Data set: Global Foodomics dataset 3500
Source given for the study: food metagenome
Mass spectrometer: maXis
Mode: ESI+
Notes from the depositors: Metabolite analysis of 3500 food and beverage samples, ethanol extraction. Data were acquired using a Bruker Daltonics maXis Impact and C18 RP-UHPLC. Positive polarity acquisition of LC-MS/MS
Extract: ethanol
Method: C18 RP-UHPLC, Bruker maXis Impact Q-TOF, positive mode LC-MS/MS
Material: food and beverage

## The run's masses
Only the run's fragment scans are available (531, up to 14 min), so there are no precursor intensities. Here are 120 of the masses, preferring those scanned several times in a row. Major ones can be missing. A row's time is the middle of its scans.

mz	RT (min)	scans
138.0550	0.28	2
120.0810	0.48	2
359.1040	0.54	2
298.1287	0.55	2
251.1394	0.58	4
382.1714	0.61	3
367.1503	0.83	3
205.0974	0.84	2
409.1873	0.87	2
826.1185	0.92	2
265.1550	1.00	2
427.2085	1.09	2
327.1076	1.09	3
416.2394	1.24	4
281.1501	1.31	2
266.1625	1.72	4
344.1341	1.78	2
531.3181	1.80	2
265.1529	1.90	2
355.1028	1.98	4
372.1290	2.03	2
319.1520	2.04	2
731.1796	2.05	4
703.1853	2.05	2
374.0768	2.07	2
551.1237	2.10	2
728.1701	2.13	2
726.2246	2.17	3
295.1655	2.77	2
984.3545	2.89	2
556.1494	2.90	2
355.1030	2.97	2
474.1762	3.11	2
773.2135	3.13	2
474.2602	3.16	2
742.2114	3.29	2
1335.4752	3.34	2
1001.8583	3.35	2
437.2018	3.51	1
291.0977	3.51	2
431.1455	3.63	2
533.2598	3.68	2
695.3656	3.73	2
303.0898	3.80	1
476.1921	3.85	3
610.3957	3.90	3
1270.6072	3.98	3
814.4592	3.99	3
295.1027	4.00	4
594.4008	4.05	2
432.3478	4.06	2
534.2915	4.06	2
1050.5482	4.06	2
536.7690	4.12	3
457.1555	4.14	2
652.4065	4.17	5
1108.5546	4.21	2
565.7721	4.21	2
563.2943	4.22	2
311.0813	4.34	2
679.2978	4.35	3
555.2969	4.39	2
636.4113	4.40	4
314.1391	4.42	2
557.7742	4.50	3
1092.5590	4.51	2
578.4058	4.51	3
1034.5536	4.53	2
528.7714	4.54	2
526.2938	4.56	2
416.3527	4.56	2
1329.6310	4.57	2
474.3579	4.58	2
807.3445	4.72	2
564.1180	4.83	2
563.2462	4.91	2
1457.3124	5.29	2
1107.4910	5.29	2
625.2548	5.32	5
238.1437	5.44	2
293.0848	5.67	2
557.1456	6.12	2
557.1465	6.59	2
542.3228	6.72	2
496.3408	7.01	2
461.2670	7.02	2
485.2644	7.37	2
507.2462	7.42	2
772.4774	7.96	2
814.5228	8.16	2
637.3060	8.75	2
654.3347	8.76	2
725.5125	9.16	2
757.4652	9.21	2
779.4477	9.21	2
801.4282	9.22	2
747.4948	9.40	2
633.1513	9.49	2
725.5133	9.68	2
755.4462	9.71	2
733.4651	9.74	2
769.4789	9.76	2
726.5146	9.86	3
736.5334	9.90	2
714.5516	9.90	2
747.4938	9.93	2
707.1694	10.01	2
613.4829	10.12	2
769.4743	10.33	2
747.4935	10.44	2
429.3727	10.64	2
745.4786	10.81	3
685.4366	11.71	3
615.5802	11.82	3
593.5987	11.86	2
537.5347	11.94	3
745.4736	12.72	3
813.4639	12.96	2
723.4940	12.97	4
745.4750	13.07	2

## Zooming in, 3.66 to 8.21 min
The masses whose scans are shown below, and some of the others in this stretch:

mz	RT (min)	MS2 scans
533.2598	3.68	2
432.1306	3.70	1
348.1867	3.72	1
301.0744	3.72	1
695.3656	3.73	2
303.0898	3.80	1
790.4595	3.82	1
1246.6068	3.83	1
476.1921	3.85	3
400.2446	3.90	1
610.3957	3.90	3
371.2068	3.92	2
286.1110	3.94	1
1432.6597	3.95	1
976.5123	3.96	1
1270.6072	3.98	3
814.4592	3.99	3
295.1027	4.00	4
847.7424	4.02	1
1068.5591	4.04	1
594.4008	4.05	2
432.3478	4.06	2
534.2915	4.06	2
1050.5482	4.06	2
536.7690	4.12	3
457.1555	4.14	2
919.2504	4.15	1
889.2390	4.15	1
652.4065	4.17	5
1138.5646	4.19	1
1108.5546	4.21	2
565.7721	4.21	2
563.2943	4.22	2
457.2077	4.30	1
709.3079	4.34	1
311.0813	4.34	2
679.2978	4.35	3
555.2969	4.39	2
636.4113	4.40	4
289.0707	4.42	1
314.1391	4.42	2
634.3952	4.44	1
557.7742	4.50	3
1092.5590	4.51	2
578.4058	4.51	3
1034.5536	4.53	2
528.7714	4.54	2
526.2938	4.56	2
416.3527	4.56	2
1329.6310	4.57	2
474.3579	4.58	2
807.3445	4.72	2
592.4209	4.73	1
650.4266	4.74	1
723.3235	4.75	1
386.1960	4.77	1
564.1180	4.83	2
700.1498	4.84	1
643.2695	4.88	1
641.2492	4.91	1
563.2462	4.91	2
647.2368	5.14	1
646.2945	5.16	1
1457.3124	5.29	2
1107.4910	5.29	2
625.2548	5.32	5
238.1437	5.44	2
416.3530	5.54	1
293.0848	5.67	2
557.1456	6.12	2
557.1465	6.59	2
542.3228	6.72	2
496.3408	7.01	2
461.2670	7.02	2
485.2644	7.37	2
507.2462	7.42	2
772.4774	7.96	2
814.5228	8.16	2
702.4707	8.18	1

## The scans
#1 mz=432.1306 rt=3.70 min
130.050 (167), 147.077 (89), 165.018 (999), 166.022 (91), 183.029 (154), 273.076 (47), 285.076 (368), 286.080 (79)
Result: Small ions: 147.077 C5H11N2O3+, 130.050 C5H8NO3+. No confident formula. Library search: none.

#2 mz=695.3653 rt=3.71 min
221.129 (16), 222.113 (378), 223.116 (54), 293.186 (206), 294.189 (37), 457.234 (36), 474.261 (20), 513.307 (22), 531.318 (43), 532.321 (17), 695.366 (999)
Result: Likely formula C37H50N4O9 ([M+H]+, ion C37H51N4O9+). Class: Phenols.
Peak assignments: 221.129 = C12H17N2O2+; 222.113 = C12H16NO3+; 293.186 = C16H25N2O3+; 457.234 = C25H33N2O6+; 474.261 = C25H36N3O6+; 531.318 = C28H43N4O6+ (C9H8O3 lost); 695.366 = precursor
Structure candidates for C37H50N4O9 [M+H]+, most likely first: NCCCN(CCCCN(CCCNC(=O)CCc1ccc(O)c(O)c1)C(=O)CCc1ccc(O)c(O)c1)C(=O)CCc1ccc(O)c(O)c1: 0.19; O=C(CCc1ccc(O)c(O)c1)NCCCNCCCCN(CCCNC(=O)CCc1ccc(O)c(O)c1)C(=O)CCc1ccc(O)c(O)c1 (in silico): 0.19; something else: 0.62

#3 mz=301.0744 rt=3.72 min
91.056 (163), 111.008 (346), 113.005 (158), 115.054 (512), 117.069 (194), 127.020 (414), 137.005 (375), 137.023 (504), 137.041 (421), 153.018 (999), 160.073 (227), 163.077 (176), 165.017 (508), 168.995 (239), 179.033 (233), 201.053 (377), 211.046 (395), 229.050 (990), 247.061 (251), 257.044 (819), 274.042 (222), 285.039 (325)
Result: Ion formula probably C13H17O6S+.
Peak assignments: 111.008 = C5H3O3+ (C8H14O3S lost); 113.005 = C5H5OS+ (C8H12O5 lost); 115.054 = C9H7+ (C4H10O6S lost); 137.005 = C7H5OS+ (C6H12O5 lost); 137.023 = C7H5O3+ (C6H12O3S lost); 153.018 = C7H5O4+ (C6H12O2S lost); 168.995 = C7H5O3S+ (C6H12O3 lost); 229.050 = C13H9O4+; 247.061 = C13H11O5+

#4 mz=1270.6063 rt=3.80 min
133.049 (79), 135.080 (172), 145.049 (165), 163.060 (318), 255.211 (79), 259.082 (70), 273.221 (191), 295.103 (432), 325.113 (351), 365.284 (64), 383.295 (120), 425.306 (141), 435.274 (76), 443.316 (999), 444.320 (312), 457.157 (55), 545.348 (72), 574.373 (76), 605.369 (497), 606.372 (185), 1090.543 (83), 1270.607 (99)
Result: Ion formula C58H96NO29+; adduct and structure open. Class: Steroids and steroid derivatives.
Peak assignments: 133.049 = C5H9O4+; 135.080 = C9H11O+; 145.049 = C6H9O4+; 163.060 = C6H11O5+; 255.211 = C19H27+; 259.082 = C11H15O7+; 273.221 = C19H29O+; 295.103 = C11H19O9+; 325.113 = C12H21O10+; 365.284 = C26H37O+; 383.295 = C26H39O2+; 425.306 = C28H41O3+; 435.274 = C25H39O6+; 443.316 = C28H43O4+; 457.157 = C17H29O14+; 1090.543 = C52H84NO23+ (C6H12O6 lost); 1270.607 = precursor

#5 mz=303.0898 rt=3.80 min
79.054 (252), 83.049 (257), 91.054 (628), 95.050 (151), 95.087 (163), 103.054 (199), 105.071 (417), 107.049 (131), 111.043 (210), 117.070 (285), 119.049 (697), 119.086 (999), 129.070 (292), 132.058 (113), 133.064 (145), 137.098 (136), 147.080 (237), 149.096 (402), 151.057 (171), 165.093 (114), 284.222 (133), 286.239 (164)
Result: Small ions: 149.096 C10H13O+, 129.070 C10H9+, 119.086 C9H11+, 117.070 C9H9+, 103.054 C8H7+, 95.050 C6H7O+, 91.054 C7H7+, 83.049 C5H7O+, 79.054 C6H7+. Often a marker: 91.054 (benzyl or tropylium); isomers are possible. Ranked ion formulas (unconfirmed): C13H19O6S+, score 0.19. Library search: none.

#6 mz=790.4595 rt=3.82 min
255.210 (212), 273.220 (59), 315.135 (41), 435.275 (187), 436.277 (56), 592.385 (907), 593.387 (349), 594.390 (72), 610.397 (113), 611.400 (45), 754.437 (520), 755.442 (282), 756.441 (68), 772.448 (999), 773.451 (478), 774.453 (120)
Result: Mass differences fit H2O to 772.448, 2 H2O to 754.437, C6H12O6 to 610.397. No confident formula. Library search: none.

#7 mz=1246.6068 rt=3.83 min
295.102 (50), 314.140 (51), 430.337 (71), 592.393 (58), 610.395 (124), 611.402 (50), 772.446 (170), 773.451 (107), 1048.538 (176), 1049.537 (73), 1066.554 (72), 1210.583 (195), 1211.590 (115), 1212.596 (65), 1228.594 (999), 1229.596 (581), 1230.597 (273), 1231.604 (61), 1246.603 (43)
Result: Ion formula probably C56H96NO29+. Another ion of the same compound would help confirm this.
Peak assignments: 295.102 = C11H19O9+; 314.140 = C18H20NO4+; 772.446 = C39H66NO14+; 773.451 = C36H69O17+; 1048.538 = C43H86NO27+ (C13H10O2 lost); 1049.537 = C47H85O25+ (C9H11NO4 lost); 1210.583 = C56H92NO27+ (2 H2O lost); 1211.590 = C56H93NO27+•; 1228.594 = C56H94NO28+ (H2O lost); 1246.603 = precursor

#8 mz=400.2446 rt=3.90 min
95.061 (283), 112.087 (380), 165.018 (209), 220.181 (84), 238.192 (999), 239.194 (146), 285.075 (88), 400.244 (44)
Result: Likely formula C19H33N3O6 ([M+H]+, ion C19H34N3O6+).
Peak assignments: 95.061 = C5H7N2+; 112.087 = C5H10N3+; 165.018 = C8H5O4+; 220.181 = C13H22N3+ (C6H12O6 lost); 238.192 = C13H24N3O+ (C6H10O5 lost); 400.244 = precursor
Structure candidates for C19H33N3O6 [M+H]+, most likely first: CCCCCCCC(=O)NCCc1cncn1C1OC(CO)C(O)C(O)C1O (in silico): 0.18; something else: 0.82

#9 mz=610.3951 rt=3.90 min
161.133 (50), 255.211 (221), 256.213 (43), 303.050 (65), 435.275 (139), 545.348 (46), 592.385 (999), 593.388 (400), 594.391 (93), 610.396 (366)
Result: Likely formula C33H55NO9 ([M+H]+, ion C33H56NO9+). Class: Steroids and steroid derivatives.
Peak assignments: 161.133 = C12H17+; 255.211 = C19H27+; 303.050 = C15H11O7+; 435.275 = C25H39O6+ (C8H17NO3 lost); 545.348 = C32H49O7+; 592.385 = C33H54NO8+ (H2O lost); 610.396 = precursor
Structure candidates for C33H55NO9 [M+H]+, most likely first: CC1C2C(CC3C4CCC5CC(OC6OC(CO)C(O)C(O)C6O)CCC5(C)C4CCC32C)OC12NCC(CO)CC2O (in silico): 0.18; something else: 0.82

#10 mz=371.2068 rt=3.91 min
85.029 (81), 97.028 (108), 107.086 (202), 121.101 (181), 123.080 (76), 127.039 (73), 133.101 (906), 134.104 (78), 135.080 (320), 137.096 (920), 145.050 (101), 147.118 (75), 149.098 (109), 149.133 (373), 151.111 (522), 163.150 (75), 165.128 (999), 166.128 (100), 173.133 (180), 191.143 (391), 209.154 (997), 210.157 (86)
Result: Likely formula C19H30O7 ([M+H]+, ion C19H31O7+).
Peak assignments: 85.029 = C4H5O2+; 97.028 = C5H5O2+; 107.086 = C8H11+; 121.101 = C9H13+; 123.080 = C8H11O+; 127.039 = C6H7O3+; 133.101 = C10H13+; 135.080 = C9H11O+; 137.096 = C9H13O+; 145.050 = C6H9O4+; 149.133 = C11H17+; 151.111 = C10H15O+; 165.128 = C11H17O+; 173.133 = C13H17+ (C6H14O7 lost); 191.143 = C13H19O+ (C6H12O6 lost); 209.154 = C13H21O2+ (C6H10O5 lost)

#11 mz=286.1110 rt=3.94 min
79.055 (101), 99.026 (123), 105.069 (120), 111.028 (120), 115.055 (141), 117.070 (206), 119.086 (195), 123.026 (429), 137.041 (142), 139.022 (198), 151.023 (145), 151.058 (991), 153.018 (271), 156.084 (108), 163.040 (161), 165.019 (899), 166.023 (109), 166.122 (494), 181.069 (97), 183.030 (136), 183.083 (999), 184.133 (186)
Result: Small ions: 119.086 C9H11+, 117.070 C9H9+, 115.055 C9H7+, 105.069 C8H9+. No confident formula. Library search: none.

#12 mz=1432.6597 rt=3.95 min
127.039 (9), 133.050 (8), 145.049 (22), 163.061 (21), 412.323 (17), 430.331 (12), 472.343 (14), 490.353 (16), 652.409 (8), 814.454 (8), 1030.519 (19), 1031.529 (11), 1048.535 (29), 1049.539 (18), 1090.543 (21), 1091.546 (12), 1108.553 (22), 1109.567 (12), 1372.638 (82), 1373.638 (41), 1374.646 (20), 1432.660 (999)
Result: Mass differences fit C2H4O2 to 1372.638, C12H20O10 to 1108.553. Small ions: 127.039 C6H7O3+. No confident formula. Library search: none.

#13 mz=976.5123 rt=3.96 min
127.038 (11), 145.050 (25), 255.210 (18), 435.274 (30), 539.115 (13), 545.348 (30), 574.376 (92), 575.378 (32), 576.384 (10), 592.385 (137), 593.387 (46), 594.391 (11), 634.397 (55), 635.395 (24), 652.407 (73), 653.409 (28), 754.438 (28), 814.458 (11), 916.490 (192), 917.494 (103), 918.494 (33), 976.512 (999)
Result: Mass differences fit C2H4O2 to 916.490, C12H20O10 to 652.407. Small ions: 145.050 C6H9O4+. No confident formula. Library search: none.

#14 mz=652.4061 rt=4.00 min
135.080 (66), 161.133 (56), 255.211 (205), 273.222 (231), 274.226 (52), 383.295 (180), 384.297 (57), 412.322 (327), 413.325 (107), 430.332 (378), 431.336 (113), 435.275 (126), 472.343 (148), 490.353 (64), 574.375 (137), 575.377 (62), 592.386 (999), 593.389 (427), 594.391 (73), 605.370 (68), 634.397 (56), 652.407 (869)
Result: Likely formula C35H57NO10 ([M+H]+, ion C35H58NO10+). Class: Steroids and steroid derivatives.
Peak assignments: 135.080 = C9H11O+; 161.133 = C12H17+; 255.211 = C19H27+; 273.222 = C19H29O+; 383.295 = C26H39O2+; 412.322 = C27H42NO2+; 430.332 = C27H44NO3+; 435.275 = C25H39O6+; 472.343 = C29H46NO4+ (C6H12O6 lost); 490.353 = C29H48NO5+ (C6H10O5 lost); 574.375 = C33H52NO7+ (C2H6O3 lost); 592.386 = C33H54NO8+ (C2H4O2 lost); 605.370 = C34H53O9+ (CH5NO lost); 634.397 = C35H56NO9+ (H2O lost); 652.407 = precursor
Structure candidates for C35H57NO10 [M+H]+, most likely first: CC(=O)OC1CC(CO)CNC12OC1CC3C4CCC5CC(OC6OC(CO)C(O)C(O)C6O)CCC5(C)C4CCC3(C)C1C2C (in silico): 0.10; something else: 0.90

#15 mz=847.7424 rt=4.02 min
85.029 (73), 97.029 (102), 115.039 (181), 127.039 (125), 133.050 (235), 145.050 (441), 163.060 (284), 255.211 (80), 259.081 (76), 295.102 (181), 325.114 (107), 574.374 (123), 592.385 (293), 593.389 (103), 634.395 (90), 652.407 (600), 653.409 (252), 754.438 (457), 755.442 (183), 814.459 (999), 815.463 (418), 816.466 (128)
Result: Small ions: 163.060 C6H11O5+, 145.050 C6H9O4+, 133.050 C5H9O4+, 127.039 C6H7O3+, 115.039 C5H7O3+, 97.029 C5H5O2+. Often a marker: 163.060 (hexose oxonium); isomers are possible. No confident formula. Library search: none.

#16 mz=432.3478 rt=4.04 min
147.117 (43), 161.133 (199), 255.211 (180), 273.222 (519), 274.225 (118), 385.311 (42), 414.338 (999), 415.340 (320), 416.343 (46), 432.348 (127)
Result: Likely formula C27H45NO3 ([M+H]+, ion C27H46NO3+). Class: Steroids and steroid derivatives.
Peak assignments: 147.117 = C11H15+; 161.133 = C12H17+; 255.211 = C19H27+ (C8H19NO3 lost); 273.222 = C19H29O+ (C8H17NO2 lost); 385.311 = C26H41O2+ (CH5NO lost); 414.338 = C27H44NO2+ (H2O lost); 432.348 = precursor
Structure candidates for C27H45NO3 [M+H]+, most likely first: CC1CNC2(OC3CC4C5CCC6CC(O)CCC6(C)C5CCC4(C)C3C2C)C(O)C1: 0.09; CC1CNC2C(C)C3C(CC4C5CCC6CC(O)CCC6(C)C5CCC43C)OC2(O)C1: 0.04; CC1CNC2(CC1O)OC1CC3C4CCC5CC(O)CCC5(C)C4CCC3(C)C1C2C: 0.04; something else: 0.83

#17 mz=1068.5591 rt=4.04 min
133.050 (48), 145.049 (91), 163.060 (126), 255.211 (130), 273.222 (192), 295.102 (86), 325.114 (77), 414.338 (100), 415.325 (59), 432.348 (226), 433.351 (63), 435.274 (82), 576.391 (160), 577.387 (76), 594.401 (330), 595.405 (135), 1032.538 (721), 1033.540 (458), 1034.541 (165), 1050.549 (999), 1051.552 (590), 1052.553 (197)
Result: Ion formula probably C50H86NO23+.
Peak assignments: 133.050 = C5H9O4+; 145.049 = C6H9O4+; 163.060 = C6H11O5+; 255.211 = C19H27+; 273.222 = C19H29O+; 295.102 = C11H19O9+; 325.114 = C12H21O10+; 414.338 = C27H44NO2+; 432.348 = C27H46NO3+; 435.274 = C25H39O6+; 594.401 = C33H56NO8+; 1032.538 = C50H82NO21+ (2 H2O lost); 1050.549 = C50H84NO22+ (H2O lost); 1051.552 = C50H85NO22+•

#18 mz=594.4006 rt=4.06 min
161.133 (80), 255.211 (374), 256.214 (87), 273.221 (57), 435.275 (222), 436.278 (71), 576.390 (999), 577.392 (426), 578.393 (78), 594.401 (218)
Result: Likely formula C33H55NO8 ([M+H]+, ion C33H56NO8+). Class: Steroids and steroid derivatives.
Peak assignments: 161.133 = C12H17+; 255.211 = C19H27+; 273.221 = C19H29O+; 435.275 = C25H39O6+ (C8H17NO2 lost); 576.390 = C33H54NO7+ (H2O lost); 594.401 = precursor
Structure candidates for C33H55NO8 [M+H]+, most likely first: CC1CNC2(OC3CC4C5CCC6CC(OC7OC(CO)C(O)C(O)C7O)CCC6(C)C5CCC4(C)C3C2C)C(O)C1 (in silico): 0.18; something else: 0.82

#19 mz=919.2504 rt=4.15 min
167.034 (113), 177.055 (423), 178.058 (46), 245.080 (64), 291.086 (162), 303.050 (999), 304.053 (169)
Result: Ion formula C42H47O23+; adduct and structure open. Class: Flavonoids.
Peak assignments: 167.034 = C8H7O4+; 177.055 = C10H9O3+; 245.080 = C14H13O4+; 291.086 = C15H15O6+; 303.050 = C15H11O7+

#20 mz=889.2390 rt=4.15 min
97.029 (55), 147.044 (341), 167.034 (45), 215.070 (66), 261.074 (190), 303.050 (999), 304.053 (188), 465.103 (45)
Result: Ion formula C41H45O22+; adduct and structure open. Class: Flavonoids.
Peak assignments: 97.029 = C5H5O2+; 147.044 = C9H7O2+; 167.034 = C8H7O4+; 215.070 = C13H11O3+; 303.050 = C15H11O7+; 465.103 = C21H21O12+

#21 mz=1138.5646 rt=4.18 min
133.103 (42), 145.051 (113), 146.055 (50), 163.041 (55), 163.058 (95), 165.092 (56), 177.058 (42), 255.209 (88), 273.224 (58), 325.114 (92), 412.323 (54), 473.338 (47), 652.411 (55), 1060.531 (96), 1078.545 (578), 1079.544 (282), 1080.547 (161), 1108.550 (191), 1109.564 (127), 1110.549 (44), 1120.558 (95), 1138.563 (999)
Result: Mass differences fit C2H4O2 to 1078.545. Small ions: 165.092 C10H13O2+. No confident formula. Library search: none.

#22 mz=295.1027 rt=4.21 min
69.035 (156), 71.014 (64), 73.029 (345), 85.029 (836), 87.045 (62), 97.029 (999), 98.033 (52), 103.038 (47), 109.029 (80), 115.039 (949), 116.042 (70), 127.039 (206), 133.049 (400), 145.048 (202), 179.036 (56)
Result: Ion formula C11H19O9+; adduct and structure open.
Peak assignments: 71.014 = C3H3O2+; 73.029 = C3H5O2+; 85.029 = C4H5O2+; 87.045 = C4H7O2+; 97.029 = C5H5O2+ (C6H14O7 lost); 109.029 = C6H5O2+; 115.039 = C5H7O3+ (C6H12O6 lost); 127.039 = C6H7O3+ (C5H12O6 lost); 133.049 = C5H9O4+ (C6H10O5 lost)

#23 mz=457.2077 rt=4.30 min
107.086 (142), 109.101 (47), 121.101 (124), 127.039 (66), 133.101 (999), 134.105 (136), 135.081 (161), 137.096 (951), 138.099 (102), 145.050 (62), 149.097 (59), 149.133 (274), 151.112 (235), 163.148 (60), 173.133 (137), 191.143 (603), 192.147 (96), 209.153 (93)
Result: Ion formula C22H33O10+; adduct and structure open. Class: Fatty Acyls.
Peak assignments: 107.086 = C8H11+; 109.101 = C8H13+; 121.101 = C9H13+; 127.039 = C6H7O3+; 133.101 = C10H13+; 135.081 = C9H11O+; 137.096 = C9H13O+; 145.050 = C6H9O4+; 149.097 = C10H13O+; 149.133 = C11H17+; 151.112 = C10H15O+; 163.148 = C12H19+; 173.133 = C13H17+; 191.143 = C13H19O+; 209.153 = C13H21O2+

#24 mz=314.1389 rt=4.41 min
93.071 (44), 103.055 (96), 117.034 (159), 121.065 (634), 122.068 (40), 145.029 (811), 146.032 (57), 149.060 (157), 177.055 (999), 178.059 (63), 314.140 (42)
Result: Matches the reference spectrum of feruloyltyramine. Formula C18H19NO4, ion [M+H]+, structure COc1cc(C=CC(=O)NCCc2ccc(O)cc2)ccc1O.
Peak assignments: 93.071 = C7H9+; 103.055 = C8H7+; 117.034 = C8H5O+ (C10H15NO3 lost); 121.065 = C8H9O+ (C10H11NO3 lost); 145.029 = C9H5O2+ (C9H15NO2 lost); 149.060 = C9H9O2+ (C9H11NO2 lost); 177.055 = C10H9O3+ feruloyl acylium; 314.140 = precursor

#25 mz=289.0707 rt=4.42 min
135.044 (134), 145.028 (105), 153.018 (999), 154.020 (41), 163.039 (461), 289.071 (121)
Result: [M+H]+ of Eriodictyol (C15H12O6); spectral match. O=C1CC(c2ccc(O)c(O)c2)Oc2cc(O)cc(O)c21 Could also be O=C1c2cc(O)cc(O)c2OCC1c1ccc(O)c(O)c1.
Peak assignments: 135.044 = C8H7O2+ (C7H6O4 lost); 145.028 = C9H5O2+ (C6H8O4 lost); 153.018 = C7H5O4+ (C8H8O2 lost); 163.039 = C9H7O3+ (C6H6O3 lost); 289.071 = precursor

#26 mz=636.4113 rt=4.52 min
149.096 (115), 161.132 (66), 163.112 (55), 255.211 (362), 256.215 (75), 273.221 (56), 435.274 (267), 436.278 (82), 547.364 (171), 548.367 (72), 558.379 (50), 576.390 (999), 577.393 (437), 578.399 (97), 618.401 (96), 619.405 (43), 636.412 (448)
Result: Likely formula C35H57NO9 ([M+H]+, ion C35H58NO9+). Class: Steroids and steroid derivatives.
Peak assignments: 149.096 = C10H13O+; 161.132 = C12H17+; 163.112 = C11H15O+; 255.211 = C19H27+; 273.221 = C19H29O+; 435.274 = C25H39O6+; 547.364 = C32H51O7+ (C3H7NO2 lost); 558.379 = C33H52NO6+ (C2H6O3 lost); 576.390 = C33H54NO7+ (C2H4O2 lost); 618.401 = C35H56NO8+ (H2O lost); 636.412 = precursor
Structure candidates for C35H57NO9 [M+H]+, most likely first: CC(=O)OC1CC(C)CNC12OC1CC3C4CCC5CC(OC6OC(CO)C(O)C(O)C6O)CCC5(C)C4CCC3(C)C1C2C (in silico): 0.19; something else: 0.81

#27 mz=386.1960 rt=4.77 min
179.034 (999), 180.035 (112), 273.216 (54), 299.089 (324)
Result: Ion formula probably C22H28NO5+.
Peak assignments: 179.034 = C9H7O4+

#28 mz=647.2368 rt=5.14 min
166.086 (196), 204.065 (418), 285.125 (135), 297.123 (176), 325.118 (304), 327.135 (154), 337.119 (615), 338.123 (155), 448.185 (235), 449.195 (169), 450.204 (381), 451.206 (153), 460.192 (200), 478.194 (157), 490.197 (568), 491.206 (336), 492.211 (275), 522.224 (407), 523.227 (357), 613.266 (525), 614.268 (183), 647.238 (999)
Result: [M+Na]+ of C36H36N2O8; probably Grossamide or its isomer, COc1cc(C2Oc3c(OC)cc(C=CC(=O)NCCc4ccc(O)cc4)cc3C2C(=O)NCCc2ccc(O)cc2)ccc1O or a near isomer. Another ion of the same compound would help confirm this.
Peak assignments: 166.086 = C9H12NO2+; 204.065 = C11H10NO3+; 285.125 = C19H18NaO+; 297.123 = C17H17N2O3+; 325.118 = C18H17N2O4+; 337.119 = C19H17N2O4+; 450.204 = C28H29NNaO3+ (C8H7NO5 lost); 460.192 = C31H26NO3+ (C5H10NNaO5 lost); 478.194 = C35H26O2+•; 490.197 = C27H31NaO7+•; 522.224 = C31H33NNaO5+ (C5H3NO3 lost); 647.238 = precursor

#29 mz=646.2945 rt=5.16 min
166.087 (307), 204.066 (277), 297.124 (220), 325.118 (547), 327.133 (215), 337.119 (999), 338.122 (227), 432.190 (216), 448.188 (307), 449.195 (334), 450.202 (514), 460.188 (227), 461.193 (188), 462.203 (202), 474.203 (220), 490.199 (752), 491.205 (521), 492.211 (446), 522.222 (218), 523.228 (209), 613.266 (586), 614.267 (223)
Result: Small ions: 166.087 C9H12NO2+. No confident formula. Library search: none.

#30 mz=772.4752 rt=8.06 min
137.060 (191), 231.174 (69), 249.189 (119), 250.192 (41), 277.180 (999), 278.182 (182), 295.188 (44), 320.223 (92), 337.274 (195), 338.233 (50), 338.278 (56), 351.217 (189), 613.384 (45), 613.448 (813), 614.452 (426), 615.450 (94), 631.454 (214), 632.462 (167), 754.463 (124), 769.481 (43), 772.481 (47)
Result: Mass differences fit H2O to 754.463, C2H8NO4P to 631.454. No confident formula. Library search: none.

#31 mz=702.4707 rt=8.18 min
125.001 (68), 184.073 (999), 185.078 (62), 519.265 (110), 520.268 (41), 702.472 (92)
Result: Likely the lipid PS O-31:3 (C37H68NO9P, [M+H]+).
Peak assignments: 125.001 = C2H6O4P+; 184.073 = C5H15NO4P+; 702.472 = precursor

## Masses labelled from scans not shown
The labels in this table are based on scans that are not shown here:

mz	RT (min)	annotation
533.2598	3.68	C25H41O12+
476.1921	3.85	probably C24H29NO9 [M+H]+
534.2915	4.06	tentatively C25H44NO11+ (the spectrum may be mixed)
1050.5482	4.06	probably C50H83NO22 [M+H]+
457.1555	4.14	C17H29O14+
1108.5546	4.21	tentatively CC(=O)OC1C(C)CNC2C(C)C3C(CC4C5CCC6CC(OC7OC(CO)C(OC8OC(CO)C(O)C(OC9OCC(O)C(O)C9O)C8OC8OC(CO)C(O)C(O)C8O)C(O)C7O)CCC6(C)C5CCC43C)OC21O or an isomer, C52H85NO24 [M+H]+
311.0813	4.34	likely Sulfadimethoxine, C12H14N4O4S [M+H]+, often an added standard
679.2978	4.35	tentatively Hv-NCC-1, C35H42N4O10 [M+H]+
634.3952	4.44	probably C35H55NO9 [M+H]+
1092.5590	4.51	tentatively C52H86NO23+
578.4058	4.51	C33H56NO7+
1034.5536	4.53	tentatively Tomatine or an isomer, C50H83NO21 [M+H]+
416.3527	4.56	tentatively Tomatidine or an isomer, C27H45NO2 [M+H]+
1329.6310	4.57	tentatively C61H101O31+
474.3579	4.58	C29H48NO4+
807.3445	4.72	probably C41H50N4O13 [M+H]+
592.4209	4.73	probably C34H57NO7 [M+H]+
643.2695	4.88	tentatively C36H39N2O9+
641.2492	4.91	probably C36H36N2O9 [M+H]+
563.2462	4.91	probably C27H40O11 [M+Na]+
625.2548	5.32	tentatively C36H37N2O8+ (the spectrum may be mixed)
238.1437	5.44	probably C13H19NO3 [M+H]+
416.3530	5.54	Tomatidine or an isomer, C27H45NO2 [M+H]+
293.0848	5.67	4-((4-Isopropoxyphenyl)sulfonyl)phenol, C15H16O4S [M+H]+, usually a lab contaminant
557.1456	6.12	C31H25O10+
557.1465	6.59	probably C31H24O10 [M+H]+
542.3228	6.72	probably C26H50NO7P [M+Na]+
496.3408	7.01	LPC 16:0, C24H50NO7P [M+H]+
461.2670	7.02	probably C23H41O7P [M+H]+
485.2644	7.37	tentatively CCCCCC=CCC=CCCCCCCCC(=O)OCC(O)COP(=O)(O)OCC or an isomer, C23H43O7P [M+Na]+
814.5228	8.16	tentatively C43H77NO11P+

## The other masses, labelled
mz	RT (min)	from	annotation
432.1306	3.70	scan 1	unknown
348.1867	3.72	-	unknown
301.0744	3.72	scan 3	tentatively C13H17O6S+
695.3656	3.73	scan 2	probably C37H50N4O9 [M+H]+
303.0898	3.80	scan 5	unknown
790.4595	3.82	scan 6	unknown
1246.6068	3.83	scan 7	tentatively C56H96NO29+
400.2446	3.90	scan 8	probably C19H33N3O6 [M+H]+
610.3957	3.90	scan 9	probably C33H55NO9 [M+H]+
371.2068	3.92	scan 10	probably C19H30O7 [M+H]+
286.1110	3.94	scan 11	unknown
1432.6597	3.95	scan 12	unknown
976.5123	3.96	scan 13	unknown
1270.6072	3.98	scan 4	C58H96NO29+
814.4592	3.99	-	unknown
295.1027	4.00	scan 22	C11H19O9+
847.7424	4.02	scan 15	unknown
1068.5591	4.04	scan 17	tentatively C50H86NO23+
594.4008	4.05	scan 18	probably C33H55NO8 [M+H]+
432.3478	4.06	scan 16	probably C27H45NO3 [M+H]+
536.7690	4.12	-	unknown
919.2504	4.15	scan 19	C42H47O23+
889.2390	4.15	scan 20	C41H45O22+
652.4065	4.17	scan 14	probably C35H57NO10 [M+H]+
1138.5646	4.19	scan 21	unknown
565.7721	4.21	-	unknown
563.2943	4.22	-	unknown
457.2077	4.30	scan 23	C22H33O10+
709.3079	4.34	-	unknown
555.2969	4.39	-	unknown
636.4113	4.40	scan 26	probably C35H57NO9 [M+H]+
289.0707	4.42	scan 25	putatively Eriodictyol or an isomer, C15H12O6 [M+H]+
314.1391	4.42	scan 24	putatively feruloyltyramine, C18H19NO4 [M+H]+
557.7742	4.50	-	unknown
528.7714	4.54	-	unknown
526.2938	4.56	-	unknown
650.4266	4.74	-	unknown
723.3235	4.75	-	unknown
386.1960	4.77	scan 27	tentatively C22H28NO5+
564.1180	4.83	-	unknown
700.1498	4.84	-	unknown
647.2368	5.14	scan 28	likely Grossamide or its isomer, C36H36N2O8 [M+Na]+
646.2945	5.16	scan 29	unknown
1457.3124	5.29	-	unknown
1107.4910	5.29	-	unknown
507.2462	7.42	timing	probably [M+2Na-H]+ of the molecule that gives 485.2644 (tentatively CCCCCC=CCC=CCCCCCCCC(=O)OCC(O)COP(=O)(O)OCC or an isomer)
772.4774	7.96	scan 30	unknown
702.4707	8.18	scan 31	likely PS O-31:3, C37H68NO9P [M+H]+

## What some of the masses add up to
- At 7.37 min, 2 masses probably come from one molecule, tentatively CCCCCC=CCC=CCCCCCCCC(=O)OCC(O)COP(=O)(O)OCC or an isomer (C23H43O7P): 485.2644 [M+Na]+ and 507.2462 [M+2Na-H]+.